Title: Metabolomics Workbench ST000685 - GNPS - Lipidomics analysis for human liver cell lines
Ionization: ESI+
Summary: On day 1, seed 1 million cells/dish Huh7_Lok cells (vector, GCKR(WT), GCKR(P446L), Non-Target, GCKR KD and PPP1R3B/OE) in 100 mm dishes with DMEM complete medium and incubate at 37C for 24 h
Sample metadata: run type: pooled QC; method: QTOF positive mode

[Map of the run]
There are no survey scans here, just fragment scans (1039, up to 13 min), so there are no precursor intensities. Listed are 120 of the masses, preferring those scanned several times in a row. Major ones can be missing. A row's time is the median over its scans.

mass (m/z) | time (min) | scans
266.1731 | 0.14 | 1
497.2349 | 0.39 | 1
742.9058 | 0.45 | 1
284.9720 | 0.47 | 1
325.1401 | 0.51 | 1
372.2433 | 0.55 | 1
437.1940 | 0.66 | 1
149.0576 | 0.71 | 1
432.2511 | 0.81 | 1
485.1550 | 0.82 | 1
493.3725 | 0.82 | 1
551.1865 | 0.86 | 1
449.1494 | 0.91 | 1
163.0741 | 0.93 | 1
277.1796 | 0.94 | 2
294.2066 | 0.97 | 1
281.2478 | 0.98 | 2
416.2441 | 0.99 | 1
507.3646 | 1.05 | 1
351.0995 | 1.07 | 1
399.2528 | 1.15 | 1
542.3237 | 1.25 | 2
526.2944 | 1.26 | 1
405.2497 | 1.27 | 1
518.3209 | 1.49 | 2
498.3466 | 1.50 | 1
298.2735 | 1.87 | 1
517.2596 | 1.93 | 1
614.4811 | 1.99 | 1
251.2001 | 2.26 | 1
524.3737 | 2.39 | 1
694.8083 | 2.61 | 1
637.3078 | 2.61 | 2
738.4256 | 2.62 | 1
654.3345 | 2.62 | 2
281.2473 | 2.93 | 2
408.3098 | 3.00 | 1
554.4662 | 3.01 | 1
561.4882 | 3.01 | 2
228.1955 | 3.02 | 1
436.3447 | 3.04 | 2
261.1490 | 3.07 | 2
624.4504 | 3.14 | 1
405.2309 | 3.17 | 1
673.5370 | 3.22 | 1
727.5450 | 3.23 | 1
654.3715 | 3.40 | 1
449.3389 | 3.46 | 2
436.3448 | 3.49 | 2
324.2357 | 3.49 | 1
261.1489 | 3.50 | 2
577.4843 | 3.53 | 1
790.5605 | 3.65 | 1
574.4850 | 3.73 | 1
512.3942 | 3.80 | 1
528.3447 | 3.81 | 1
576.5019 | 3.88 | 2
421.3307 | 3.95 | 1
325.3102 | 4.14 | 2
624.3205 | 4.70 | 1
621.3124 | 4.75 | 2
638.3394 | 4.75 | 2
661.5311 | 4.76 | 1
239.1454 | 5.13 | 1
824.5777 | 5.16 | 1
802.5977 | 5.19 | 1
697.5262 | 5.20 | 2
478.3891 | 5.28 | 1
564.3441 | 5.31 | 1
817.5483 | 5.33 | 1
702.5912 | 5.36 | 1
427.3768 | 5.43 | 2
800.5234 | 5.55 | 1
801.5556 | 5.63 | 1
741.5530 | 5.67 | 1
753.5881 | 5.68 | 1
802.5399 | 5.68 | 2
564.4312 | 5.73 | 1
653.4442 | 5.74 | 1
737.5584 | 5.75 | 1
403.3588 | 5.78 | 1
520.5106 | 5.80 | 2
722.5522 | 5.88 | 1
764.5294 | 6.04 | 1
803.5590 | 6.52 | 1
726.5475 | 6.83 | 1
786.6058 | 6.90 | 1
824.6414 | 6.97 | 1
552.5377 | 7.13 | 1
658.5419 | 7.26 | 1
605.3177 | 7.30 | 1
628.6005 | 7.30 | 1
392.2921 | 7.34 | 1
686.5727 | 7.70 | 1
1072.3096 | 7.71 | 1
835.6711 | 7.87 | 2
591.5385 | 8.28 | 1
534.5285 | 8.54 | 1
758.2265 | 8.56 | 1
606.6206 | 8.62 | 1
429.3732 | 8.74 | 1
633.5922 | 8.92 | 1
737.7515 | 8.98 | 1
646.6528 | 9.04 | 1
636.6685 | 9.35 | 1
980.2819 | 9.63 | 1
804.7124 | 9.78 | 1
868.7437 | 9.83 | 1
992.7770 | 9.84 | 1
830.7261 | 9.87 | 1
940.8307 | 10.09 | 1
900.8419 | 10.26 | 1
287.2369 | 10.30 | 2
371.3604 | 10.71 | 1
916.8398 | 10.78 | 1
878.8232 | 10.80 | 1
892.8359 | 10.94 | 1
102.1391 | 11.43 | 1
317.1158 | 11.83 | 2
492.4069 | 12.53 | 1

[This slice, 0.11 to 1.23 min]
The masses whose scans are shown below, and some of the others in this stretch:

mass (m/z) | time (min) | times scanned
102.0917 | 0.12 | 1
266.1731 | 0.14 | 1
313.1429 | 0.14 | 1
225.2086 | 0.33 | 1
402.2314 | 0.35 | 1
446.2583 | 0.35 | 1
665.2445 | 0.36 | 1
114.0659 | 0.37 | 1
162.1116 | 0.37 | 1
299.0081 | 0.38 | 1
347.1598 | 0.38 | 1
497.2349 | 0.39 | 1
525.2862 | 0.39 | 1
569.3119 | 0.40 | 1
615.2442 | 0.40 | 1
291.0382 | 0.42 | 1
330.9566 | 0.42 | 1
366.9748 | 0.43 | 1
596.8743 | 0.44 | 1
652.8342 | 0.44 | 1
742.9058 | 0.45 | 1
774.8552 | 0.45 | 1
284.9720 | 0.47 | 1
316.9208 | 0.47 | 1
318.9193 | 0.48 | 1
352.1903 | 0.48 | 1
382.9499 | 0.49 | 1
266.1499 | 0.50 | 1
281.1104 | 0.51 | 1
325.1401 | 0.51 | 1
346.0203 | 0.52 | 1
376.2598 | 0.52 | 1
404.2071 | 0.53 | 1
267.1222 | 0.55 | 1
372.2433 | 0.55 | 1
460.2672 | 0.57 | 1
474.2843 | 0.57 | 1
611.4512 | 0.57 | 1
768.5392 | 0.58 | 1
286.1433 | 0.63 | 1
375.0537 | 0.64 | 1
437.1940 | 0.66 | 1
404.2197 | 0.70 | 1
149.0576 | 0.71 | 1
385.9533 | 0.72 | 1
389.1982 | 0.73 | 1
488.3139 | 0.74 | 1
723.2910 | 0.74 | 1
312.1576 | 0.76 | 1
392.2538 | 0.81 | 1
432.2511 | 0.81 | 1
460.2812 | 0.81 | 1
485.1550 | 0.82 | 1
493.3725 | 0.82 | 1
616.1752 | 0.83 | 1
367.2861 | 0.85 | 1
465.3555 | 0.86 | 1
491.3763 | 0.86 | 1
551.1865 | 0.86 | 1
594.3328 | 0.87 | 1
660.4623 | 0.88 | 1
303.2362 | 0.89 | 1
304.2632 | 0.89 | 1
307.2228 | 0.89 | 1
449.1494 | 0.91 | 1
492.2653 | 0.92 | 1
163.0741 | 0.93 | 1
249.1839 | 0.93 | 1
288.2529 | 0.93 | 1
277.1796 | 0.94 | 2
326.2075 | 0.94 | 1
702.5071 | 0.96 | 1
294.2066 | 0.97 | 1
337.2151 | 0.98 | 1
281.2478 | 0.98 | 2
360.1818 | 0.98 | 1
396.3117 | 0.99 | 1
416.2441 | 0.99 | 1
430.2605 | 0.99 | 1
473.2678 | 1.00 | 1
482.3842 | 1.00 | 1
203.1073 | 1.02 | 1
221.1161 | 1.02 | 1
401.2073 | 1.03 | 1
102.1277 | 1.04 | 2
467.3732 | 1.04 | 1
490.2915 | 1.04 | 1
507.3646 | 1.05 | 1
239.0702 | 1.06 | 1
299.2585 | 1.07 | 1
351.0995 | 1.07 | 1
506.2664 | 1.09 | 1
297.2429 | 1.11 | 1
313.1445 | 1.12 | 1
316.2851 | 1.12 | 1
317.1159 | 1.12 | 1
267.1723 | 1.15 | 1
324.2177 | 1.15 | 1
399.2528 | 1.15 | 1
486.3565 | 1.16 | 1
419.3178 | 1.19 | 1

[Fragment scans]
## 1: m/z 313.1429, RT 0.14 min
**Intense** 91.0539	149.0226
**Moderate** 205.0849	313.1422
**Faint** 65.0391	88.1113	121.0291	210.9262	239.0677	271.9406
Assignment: Fragments: 205.0849 C12H13O3+, 149.0226 C8H5O3+, 91.0539 C7H7+. [M+H]+ of C19H20O4: Benzyl butyl phthalate, CCCCOC(=O)c1ccccc1C(=O)OCc1ccccc1, or an isomer much like it.
Possible structures for C19H20O4 [M+H]+ (probability):
Benzyl butyl phthalate, CCCCOC(=O)c1ccccc1C(=O)OCc1ccccc1: 45%
other: 55%

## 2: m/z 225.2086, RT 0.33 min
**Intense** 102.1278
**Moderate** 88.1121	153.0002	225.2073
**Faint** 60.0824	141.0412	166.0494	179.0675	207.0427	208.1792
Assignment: Ion formula probably C12H25N4+. The call may need more than this one scan.
Possible structures for C12H24N4 [M+H]+ (probability):
CC1CC2NC(C)NC3NC(C)CC(N1)C23: 8%
5,12-dimethyl-1,4,8,11-tetrazacyclotetradeca-4,11-diene, CC1=NCCNCCC(C)=NCCNCC1: 6%
other: 86%

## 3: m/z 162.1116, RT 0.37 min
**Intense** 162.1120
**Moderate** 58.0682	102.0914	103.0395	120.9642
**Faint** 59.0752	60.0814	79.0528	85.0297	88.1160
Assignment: Fragments: 103.0395 C4H7O3+, 102.0914 C5H12NO+, 85.0297 C4H5O2+, 79.0528 C6H7+, 60.0814 C3H10N+. Composition C7H16NO3+; not identified further.

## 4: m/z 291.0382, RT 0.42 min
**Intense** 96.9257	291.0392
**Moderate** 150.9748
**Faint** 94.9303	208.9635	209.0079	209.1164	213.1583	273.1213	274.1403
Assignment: Reads as inorganic or metal-containing ion.

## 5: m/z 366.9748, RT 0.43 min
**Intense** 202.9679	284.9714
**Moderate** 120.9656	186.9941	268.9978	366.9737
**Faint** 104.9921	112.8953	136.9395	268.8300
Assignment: Reads as inorganic or metal-containing ion.

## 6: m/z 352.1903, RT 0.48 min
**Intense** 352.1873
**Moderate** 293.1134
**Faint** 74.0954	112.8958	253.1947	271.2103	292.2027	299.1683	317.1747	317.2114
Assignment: Neutral losses: C3H9N to 293.1134. Fragments with one fitting formula: 74.0954 C4H12N+.

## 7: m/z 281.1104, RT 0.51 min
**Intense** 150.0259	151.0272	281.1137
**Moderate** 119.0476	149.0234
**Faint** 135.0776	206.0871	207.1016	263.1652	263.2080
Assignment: Unknown.

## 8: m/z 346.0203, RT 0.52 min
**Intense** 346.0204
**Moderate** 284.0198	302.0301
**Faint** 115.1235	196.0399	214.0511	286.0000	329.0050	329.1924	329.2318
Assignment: Reads as metal adduct ion.

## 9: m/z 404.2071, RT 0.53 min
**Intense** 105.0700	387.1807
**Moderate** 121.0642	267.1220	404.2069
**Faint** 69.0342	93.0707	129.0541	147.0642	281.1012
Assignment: Fragments: 387.1807 C22H27O6+, 267.1220 C14H19O5+, 121.0642 C8H9O+, 105.0700 C8H9+. Likely formula C22H26O6 ([M+NH4]+, ion C22H30NO6+).
Possible structures for C22H26O6 [M+NH4]+ (probability):
Cc1ccc(C2OC3COC(c4ccc(C)cc4)OC3C(C(O)CO)O2)cc1: 47%
Cc1cccc(C2OC3COC(c4cccc(C)c4)OC3C(C(O)CO)O2)c1: 6%
Cc1ccccc1C1OC2COC(c3ccccc3C)OC2C(C(O)CO)O1: 5%
Cc1ccc(C2OCC(C3OC(c4ccc(C)cc4)OC3C(O)CO)O2)cc1: 4%
other: 38%

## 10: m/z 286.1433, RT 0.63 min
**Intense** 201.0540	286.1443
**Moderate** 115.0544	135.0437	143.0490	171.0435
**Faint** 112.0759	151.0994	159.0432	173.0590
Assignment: Piperine, C17H19NO3, [M+H]+, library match (level 2). SMILES O=C(C=CC=Cc1ccc2c(c1)OCO2)N1CCCCC1. Class: Alkaloids and derivatives.

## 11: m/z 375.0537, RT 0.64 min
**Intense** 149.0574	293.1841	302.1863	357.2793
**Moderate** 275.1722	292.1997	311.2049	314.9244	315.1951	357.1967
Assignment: No confident match or formula.

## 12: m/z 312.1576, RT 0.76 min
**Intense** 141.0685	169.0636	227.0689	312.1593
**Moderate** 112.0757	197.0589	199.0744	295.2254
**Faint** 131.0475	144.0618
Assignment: Assigned ions: 227.0689 C14H11O3+, 169.0636 C12H9O+, 141.0685 C11H9+. Likely Piperettine, O=C(C=CC=CC=Cc1ccc2c(c1)OCO2)N1CCCCC1 (C19H21NO3, [M+H]+). Class: Benzodioxoles.
Possible structures for C19H21NO3 [M+H]+ (probability):
Piperettine, O=C(C=CC=CC=Cc1ccc2c(c1)OCO2)N1CCCCC1: 71%
other: 29%

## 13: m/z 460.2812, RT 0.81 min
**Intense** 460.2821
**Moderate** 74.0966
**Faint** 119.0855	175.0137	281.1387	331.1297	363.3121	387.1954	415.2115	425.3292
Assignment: Fragments with one fitting formula: 119.0855 C9H11+, 74.0966 C4H12N+.

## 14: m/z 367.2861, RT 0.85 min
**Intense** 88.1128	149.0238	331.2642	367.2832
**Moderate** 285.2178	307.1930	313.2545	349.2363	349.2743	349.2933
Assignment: Neutral losses: H2O to 349.2743, 2 H2O to 331.2642, 3 H2O to 313.2545. Assigned product ions: 349.2743 C22H37O3+, 331.2642 C22H35O2+, 313.2545 C22H33O+. Ion formula probably C22H39O4+.

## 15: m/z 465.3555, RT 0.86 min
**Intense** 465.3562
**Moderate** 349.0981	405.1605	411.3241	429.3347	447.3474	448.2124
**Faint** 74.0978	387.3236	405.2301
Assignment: Fragments with one fitting formula: 74.0978 C4H12N+.

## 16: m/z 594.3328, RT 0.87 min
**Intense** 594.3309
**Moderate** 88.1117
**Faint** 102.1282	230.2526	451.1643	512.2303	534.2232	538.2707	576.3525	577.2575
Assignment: Fragments with one fitting formula: 102.1282 C6H16N+, 88.1117 C5H14N+.

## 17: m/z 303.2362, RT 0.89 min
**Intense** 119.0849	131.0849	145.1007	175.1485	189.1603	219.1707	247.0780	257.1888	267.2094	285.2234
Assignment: Neutral losses: H2O to 285.2234.

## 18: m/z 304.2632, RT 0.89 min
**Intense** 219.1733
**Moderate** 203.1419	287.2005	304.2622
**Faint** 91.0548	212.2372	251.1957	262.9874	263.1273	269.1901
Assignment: Assigned product ions: 219.1733 C15H23O+, 212.2372 C14H30N+, 203.1419 C14H19O+. Composition C20H34NO+; not identified further.

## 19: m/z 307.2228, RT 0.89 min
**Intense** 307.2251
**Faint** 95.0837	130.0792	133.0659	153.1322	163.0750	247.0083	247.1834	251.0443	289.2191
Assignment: Not annotated.

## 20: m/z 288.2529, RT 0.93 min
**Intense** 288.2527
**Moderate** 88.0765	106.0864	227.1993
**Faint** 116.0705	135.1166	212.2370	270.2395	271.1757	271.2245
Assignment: Assigned product ions: 227.1993 C14H27O2+, 106.0864 C4H12NO2+. Composition C16H34NO3+; not identified further. Class: Fatty Acyls.

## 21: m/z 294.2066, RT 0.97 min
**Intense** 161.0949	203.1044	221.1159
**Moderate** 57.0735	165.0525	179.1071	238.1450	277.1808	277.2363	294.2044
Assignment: Peaks explained: 277.1808 C17H25O3+, 221.1159 C13H17O3+, 161.0949 C11H13O+. Composition C17H28NO3+; not identified further.

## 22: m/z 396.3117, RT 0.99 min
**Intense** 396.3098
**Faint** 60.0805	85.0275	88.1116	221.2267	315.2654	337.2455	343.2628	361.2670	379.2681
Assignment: Fragments: 343.2628 C23H35O2+, 85.0275 C4H5O2+. Ion formula probably C23H42NO4+.

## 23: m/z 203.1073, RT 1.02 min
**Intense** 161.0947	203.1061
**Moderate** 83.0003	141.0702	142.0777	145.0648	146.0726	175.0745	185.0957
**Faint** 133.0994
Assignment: Assigned ions: 185.0957 C13H13O+, 161.0947 C11H13O+, 145.0648 C10H9O+, 141.0702 C11H9+. Composition C13H15O2+; not identified further.

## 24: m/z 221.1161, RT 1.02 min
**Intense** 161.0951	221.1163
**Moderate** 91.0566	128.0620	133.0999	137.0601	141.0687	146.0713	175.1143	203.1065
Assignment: Fragments: 203.1065 C13H15O2+, 161.0951 C11H13O+, 137.0601 C8H9O2+. Likely formula C13H16O3 ([M+H]+, ion C13H17O3+).

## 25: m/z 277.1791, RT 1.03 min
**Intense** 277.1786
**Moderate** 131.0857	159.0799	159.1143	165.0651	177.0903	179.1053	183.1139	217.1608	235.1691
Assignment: Peaks explained: 235.1691 C15H23O2+, 177.0903 C11H13O2+. Ion formula probably C17H25O3+.

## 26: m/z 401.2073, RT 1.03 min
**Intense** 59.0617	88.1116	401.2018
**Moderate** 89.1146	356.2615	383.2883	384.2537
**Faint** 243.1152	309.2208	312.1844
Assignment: Fragments with one fitting formula: 88.1116 C5H14N+, 59.0617 C2H7N2+.

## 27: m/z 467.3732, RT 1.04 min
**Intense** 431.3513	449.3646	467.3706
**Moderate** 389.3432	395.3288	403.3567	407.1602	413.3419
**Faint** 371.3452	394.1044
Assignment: Neutral losses: 2 H2O to 431.3513, CH2O2 + H2O to 403.3567. Ion formula probably C28H51O5+. This scan alone may not settle the call.

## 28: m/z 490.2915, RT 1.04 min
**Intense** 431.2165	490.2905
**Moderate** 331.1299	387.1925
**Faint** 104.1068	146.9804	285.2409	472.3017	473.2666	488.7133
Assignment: Tentative: LPC 14:0 (C22H46NO7P, [M+Na]+). Branching and the place of the chain on the backbone are not determined.

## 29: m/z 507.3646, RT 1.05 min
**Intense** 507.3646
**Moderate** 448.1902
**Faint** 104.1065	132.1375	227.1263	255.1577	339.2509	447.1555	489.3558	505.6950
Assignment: Fragments with one fitting formula: 132.1375 C7H18NO+, 104.1065 C5H14NO+. Possible markers: 104.1065 (choline).

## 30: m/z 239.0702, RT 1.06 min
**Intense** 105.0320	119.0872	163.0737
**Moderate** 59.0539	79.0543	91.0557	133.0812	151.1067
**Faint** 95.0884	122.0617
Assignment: Composition C15H11O3+; not identified further. This scan alone may not settle the call.

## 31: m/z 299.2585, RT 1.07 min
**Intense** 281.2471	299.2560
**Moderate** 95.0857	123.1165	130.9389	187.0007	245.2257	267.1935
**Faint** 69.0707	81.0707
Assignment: Fragment formulas: 281.2471 C18H33O2+, 245.2257 C18H29+. Likely formula C18H34O3 ([M+H]+, ion C18H35O3+).
Possible structures for C18H34O3 [M+H]+ (probability):
10-Oxooctadecanoic acid, CCCCCCCCC(=O)CCCCCCCCC(=O)O: 16%
FA 18:1+1O, CCCCCCCCC1OC1CCCCCCCC(=O)O: 7%
9-Oxooctadecanoic acid, CCCCCCCCCC(=O)CCCCCCCC(=O)O: 4%
8-oxo-octadecanoic acid, CCCCCCCCCCC(=O)CCCCCCC(=O)O: 4%
other: 69%

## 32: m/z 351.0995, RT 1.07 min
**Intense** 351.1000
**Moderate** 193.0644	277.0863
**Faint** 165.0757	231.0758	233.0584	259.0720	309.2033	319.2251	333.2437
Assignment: Candidate ion formulas, none certain: C19H15N2O5+ 0.11.

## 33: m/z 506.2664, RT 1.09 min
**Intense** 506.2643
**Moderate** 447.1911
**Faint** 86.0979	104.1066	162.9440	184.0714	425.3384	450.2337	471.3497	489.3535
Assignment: Appears at about the same time as scan 28, and together they fit one molecule, C22H46NO7P, as [M+Na]+ there and [M+K]+ here. Assigned ions: 447.1911 C19H37KO7P+, 104.1066 C5H14NO+. Lipid LPC 14:0 (C22H46NO7P, [M+K]+); chains and positions are not fixed.

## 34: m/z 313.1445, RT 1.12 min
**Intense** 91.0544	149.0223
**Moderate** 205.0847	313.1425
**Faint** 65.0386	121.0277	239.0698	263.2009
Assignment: Assigned ions: 205.0847 C12H13O3+, 149.0223 C8H5O3+, 91.0544 C7H7+. Likely Benzyl butyl phthalate, CCCCOC(=O)c1ccccc1C(=O)OCc1ccccc1 or a close isomer (C19H20O4, [M+H]+). Class: Benzene and substituted derivatives.
Possible structures for C19H20O4 [M+H]+ (probability):
Benzyl butyl phthalate, CCCCOC(=O)c1ccccc1C(=O)OCc1ccccc1: 45%
other: 55%

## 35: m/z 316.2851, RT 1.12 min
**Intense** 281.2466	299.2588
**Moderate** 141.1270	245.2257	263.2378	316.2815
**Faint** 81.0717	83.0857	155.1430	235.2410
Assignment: Appears at about the same time as scan 31, and the two masses fit one molecule, C18H34O3, as [M+H]+ there and [M+NH4]+ here. The ion is then C18H38NO3+.

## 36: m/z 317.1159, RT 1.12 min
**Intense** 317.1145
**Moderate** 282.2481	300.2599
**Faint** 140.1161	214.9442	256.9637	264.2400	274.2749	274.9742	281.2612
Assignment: Unassigned.

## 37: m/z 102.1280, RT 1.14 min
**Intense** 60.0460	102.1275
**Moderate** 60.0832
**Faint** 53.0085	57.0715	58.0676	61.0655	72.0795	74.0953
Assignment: Ion formula probably C6H16N+.

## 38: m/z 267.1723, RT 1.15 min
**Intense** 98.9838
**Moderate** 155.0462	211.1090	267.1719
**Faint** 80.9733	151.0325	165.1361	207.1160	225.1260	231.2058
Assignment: Best structure, with high confidence: Tributyl phosphate, CCCCOP(=O)(OCCCC)OCCCC (C12H27O4P, [M+H]+). Class: Organic phosphoric acids and derivatives.
Possible structures for C12H27O4P [M+H]+ (probability):
Tributyl phosphate, CCCCOP(=O)(OCCCC)OCCCC: 92%
other: 8%

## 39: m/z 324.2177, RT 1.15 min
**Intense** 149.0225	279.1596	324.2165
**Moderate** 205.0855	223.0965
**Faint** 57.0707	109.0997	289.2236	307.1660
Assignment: Neutral losses: C2H7N to 279.1596. Candidate ion formulas, none certain: C18H30NO4+ 0.74. Assuming C18H30NO4+: peaks explained: 279.1596 C16H23O4+, 149.0225 C8H5O3+. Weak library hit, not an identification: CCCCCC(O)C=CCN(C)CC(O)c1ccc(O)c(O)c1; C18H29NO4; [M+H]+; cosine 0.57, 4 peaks.

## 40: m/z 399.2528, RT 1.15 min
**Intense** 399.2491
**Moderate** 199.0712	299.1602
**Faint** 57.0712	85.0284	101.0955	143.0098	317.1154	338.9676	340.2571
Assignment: Assigned ions: 299.1602 C12H28O6P+, 199.0712 C6H16O5P+, 143.0098 C2H8O5P+, 101.0955 C6H13O+, 57.0712 C4H9+. C18H39O7P, seen as [M+H]+. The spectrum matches Tri(butoxyethyl)phosphate, CCCCOCCOP(=O)(OCCOCCCC)OCCOCCCC (MSI level 2).

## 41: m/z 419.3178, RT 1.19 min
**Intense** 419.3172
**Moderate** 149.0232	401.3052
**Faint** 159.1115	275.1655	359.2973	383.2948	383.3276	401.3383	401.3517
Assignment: Peaks explained: 401.3052 C26H41O3+, 383.2948 C26H39O2+, 149.0232 C8H5O3+. Composition C26H43O4+; not identified further. Class: Benzene and substituted derivatives.
Possible structures for C26H42O4 [M+H]+ (probability):
Diisononyl phthalate, CC(C)CCCCCCOC(=O)c1ccccc1C(=O)OCCCCCCC(C)C: 25%
2-(15-methylheptadecoxycarbonyl)benzoic acid, CCC(C)CCCCCCCCCCCCCCOC(=O)c1ccccc1C(=O)O: 9%
2-(16-methylheptadecoxycarbonyl)benzoic acid, CC(C)CCCCCCCCCCCCCCCOC(=O)c1ccccc1C(=O)O: 7%
other: 59%

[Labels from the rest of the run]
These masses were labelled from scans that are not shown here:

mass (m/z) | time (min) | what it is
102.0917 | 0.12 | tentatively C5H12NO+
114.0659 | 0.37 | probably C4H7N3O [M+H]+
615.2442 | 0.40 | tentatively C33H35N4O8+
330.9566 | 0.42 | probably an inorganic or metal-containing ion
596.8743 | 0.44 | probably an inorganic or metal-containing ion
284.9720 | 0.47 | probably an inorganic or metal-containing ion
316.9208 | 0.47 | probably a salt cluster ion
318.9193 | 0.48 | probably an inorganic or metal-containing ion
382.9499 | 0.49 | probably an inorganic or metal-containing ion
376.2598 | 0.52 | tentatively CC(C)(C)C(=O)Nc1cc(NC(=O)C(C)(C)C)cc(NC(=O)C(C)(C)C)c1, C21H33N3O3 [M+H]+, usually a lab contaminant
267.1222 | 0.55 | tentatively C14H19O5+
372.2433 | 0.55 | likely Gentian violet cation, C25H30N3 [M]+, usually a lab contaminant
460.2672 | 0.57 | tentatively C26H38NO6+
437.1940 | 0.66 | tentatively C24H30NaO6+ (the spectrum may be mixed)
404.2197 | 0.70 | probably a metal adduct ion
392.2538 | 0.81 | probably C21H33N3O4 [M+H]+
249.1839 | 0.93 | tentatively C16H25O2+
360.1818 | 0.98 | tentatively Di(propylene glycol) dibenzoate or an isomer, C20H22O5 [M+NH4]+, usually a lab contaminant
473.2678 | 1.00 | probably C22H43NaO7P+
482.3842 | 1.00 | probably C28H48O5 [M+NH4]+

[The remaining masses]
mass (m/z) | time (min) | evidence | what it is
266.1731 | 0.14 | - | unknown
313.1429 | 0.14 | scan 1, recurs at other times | Benzyl butyl phthalate or an isomer, C19H20O4 [M+H]+, usually a lab contaminant (perhaps background, or a peak's tail)
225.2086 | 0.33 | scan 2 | tentatively C12H25N4+
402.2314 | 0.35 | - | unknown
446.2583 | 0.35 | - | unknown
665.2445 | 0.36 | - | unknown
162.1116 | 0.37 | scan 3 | C7H16NO3+
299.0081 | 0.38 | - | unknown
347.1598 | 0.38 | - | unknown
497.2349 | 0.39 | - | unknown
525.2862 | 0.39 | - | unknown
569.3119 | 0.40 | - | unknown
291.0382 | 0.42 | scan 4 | probably an inorganic or metal-containing ion
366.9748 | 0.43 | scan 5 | probably an inorganic or metal-containing ion
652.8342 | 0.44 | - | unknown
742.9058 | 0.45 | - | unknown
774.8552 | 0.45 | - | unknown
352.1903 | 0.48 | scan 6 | unknown
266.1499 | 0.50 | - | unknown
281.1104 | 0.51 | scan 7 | unknown
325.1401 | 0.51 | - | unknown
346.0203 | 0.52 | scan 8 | probably a metal adduct ion
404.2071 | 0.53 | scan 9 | probably C22H26O6 [M+NH4]+
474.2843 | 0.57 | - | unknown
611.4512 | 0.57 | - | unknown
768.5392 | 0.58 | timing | probably [2M+NH4]+ of the molecule that gives 376.2598 (C21H33N3O3), usually a lab contaminant
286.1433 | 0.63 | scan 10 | putatively Piperine, C17H19NO3 [M+H]+
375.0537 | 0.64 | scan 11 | unknown
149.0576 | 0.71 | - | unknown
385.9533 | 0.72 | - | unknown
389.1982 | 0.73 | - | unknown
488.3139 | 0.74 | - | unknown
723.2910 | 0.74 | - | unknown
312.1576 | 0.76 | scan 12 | likely Piperettine, C19H21NO3 [M+H]+
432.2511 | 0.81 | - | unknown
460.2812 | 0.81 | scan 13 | unknown
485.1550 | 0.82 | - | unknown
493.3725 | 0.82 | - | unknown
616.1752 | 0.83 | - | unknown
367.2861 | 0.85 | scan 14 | tentatively C22H39O4+
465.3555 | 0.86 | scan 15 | unknown
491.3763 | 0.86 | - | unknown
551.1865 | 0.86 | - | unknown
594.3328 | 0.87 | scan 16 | unknown
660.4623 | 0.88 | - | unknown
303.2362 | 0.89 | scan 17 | unknown
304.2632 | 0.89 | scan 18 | C20H34NO+
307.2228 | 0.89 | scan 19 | unknown
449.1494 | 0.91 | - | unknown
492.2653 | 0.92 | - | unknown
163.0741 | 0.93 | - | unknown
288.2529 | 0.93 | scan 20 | C16H34NO3+
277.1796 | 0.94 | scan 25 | tentatively C17H25O3+
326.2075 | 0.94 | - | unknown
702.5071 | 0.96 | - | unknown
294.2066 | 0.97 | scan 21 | C17H28NO3+
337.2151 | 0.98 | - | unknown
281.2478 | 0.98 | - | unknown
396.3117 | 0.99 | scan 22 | tentatively C23H42NO4+
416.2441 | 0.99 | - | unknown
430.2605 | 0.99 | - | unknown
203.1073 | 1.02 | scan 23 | C13H15O2+
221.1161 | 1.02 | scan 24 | probably C13H16O3 [M+H]+
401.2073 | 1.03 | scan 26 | unknown
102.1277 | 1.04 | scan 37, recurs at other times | tentatively C6H16N+ (perhaps background, or a peak's tail)
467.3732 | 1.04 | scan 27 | tentatively C28H51O5+
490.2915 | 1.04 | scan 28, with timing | probably [M+Na]+ of the molecule that gives 506.2664 (LPC 14:0)
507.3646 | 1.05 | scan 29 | unknown
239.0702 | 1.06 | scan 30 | probably C15H11O3+
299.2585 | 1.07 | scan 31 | probably C18H34O3 [M+H]+
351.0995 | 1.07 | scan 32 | unknown
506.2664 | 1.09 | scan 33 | LPC 14:0, C22H46NO7P [M+K]+
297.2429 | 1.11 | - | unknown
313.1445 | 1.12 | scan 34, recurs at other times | likely Benzyl butyl phthalate or an isomer, C19H20O4 [M+H]+, usually a lab contaminant (perhaps background, or a peak's tail)
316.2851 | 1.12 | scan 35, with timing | probably [M+NH4]+ of the molecule that gives 299.2585 (C18H34O3)
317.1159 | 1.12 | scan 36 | unknown
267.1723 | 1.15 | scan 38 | Tributyl phosphate, C12H27O4P [M+H]+, usually a lab contaminant
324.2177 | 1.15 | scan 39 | unknown
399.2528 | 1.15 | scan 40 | putatively Tri(butoxyethyl)phosphate, C18H39O7P [M+H]+, usually a lab contaminant
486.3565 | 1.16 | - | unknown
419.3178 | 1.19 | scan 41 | C26H43O4+

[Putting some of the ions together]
- At 0.52 min, 2 masses probably come from one molecule, tentatively CC(C)(C)C(=O)Nc1cc(NC(=O)C(C)(C)C)cc(NC(=O)C(C)(C)C)c1 (C21H33N3O3), usually a lab contaminant: 376.2598 [M+H]+ and 768.5392 [2M+NH4]+.
- At 1.07 min, 2 masses probably come from one molecule, C18H34O3: 299.2585 [M+H]+ and 316.2851 [M+NH4]+.
- At 1.09 min, 2 masses probably come from one molecule, LPC 14:0 (C22H46NO7P): 506.2664 [M+K]+ and 490.2915 [M+Na]+.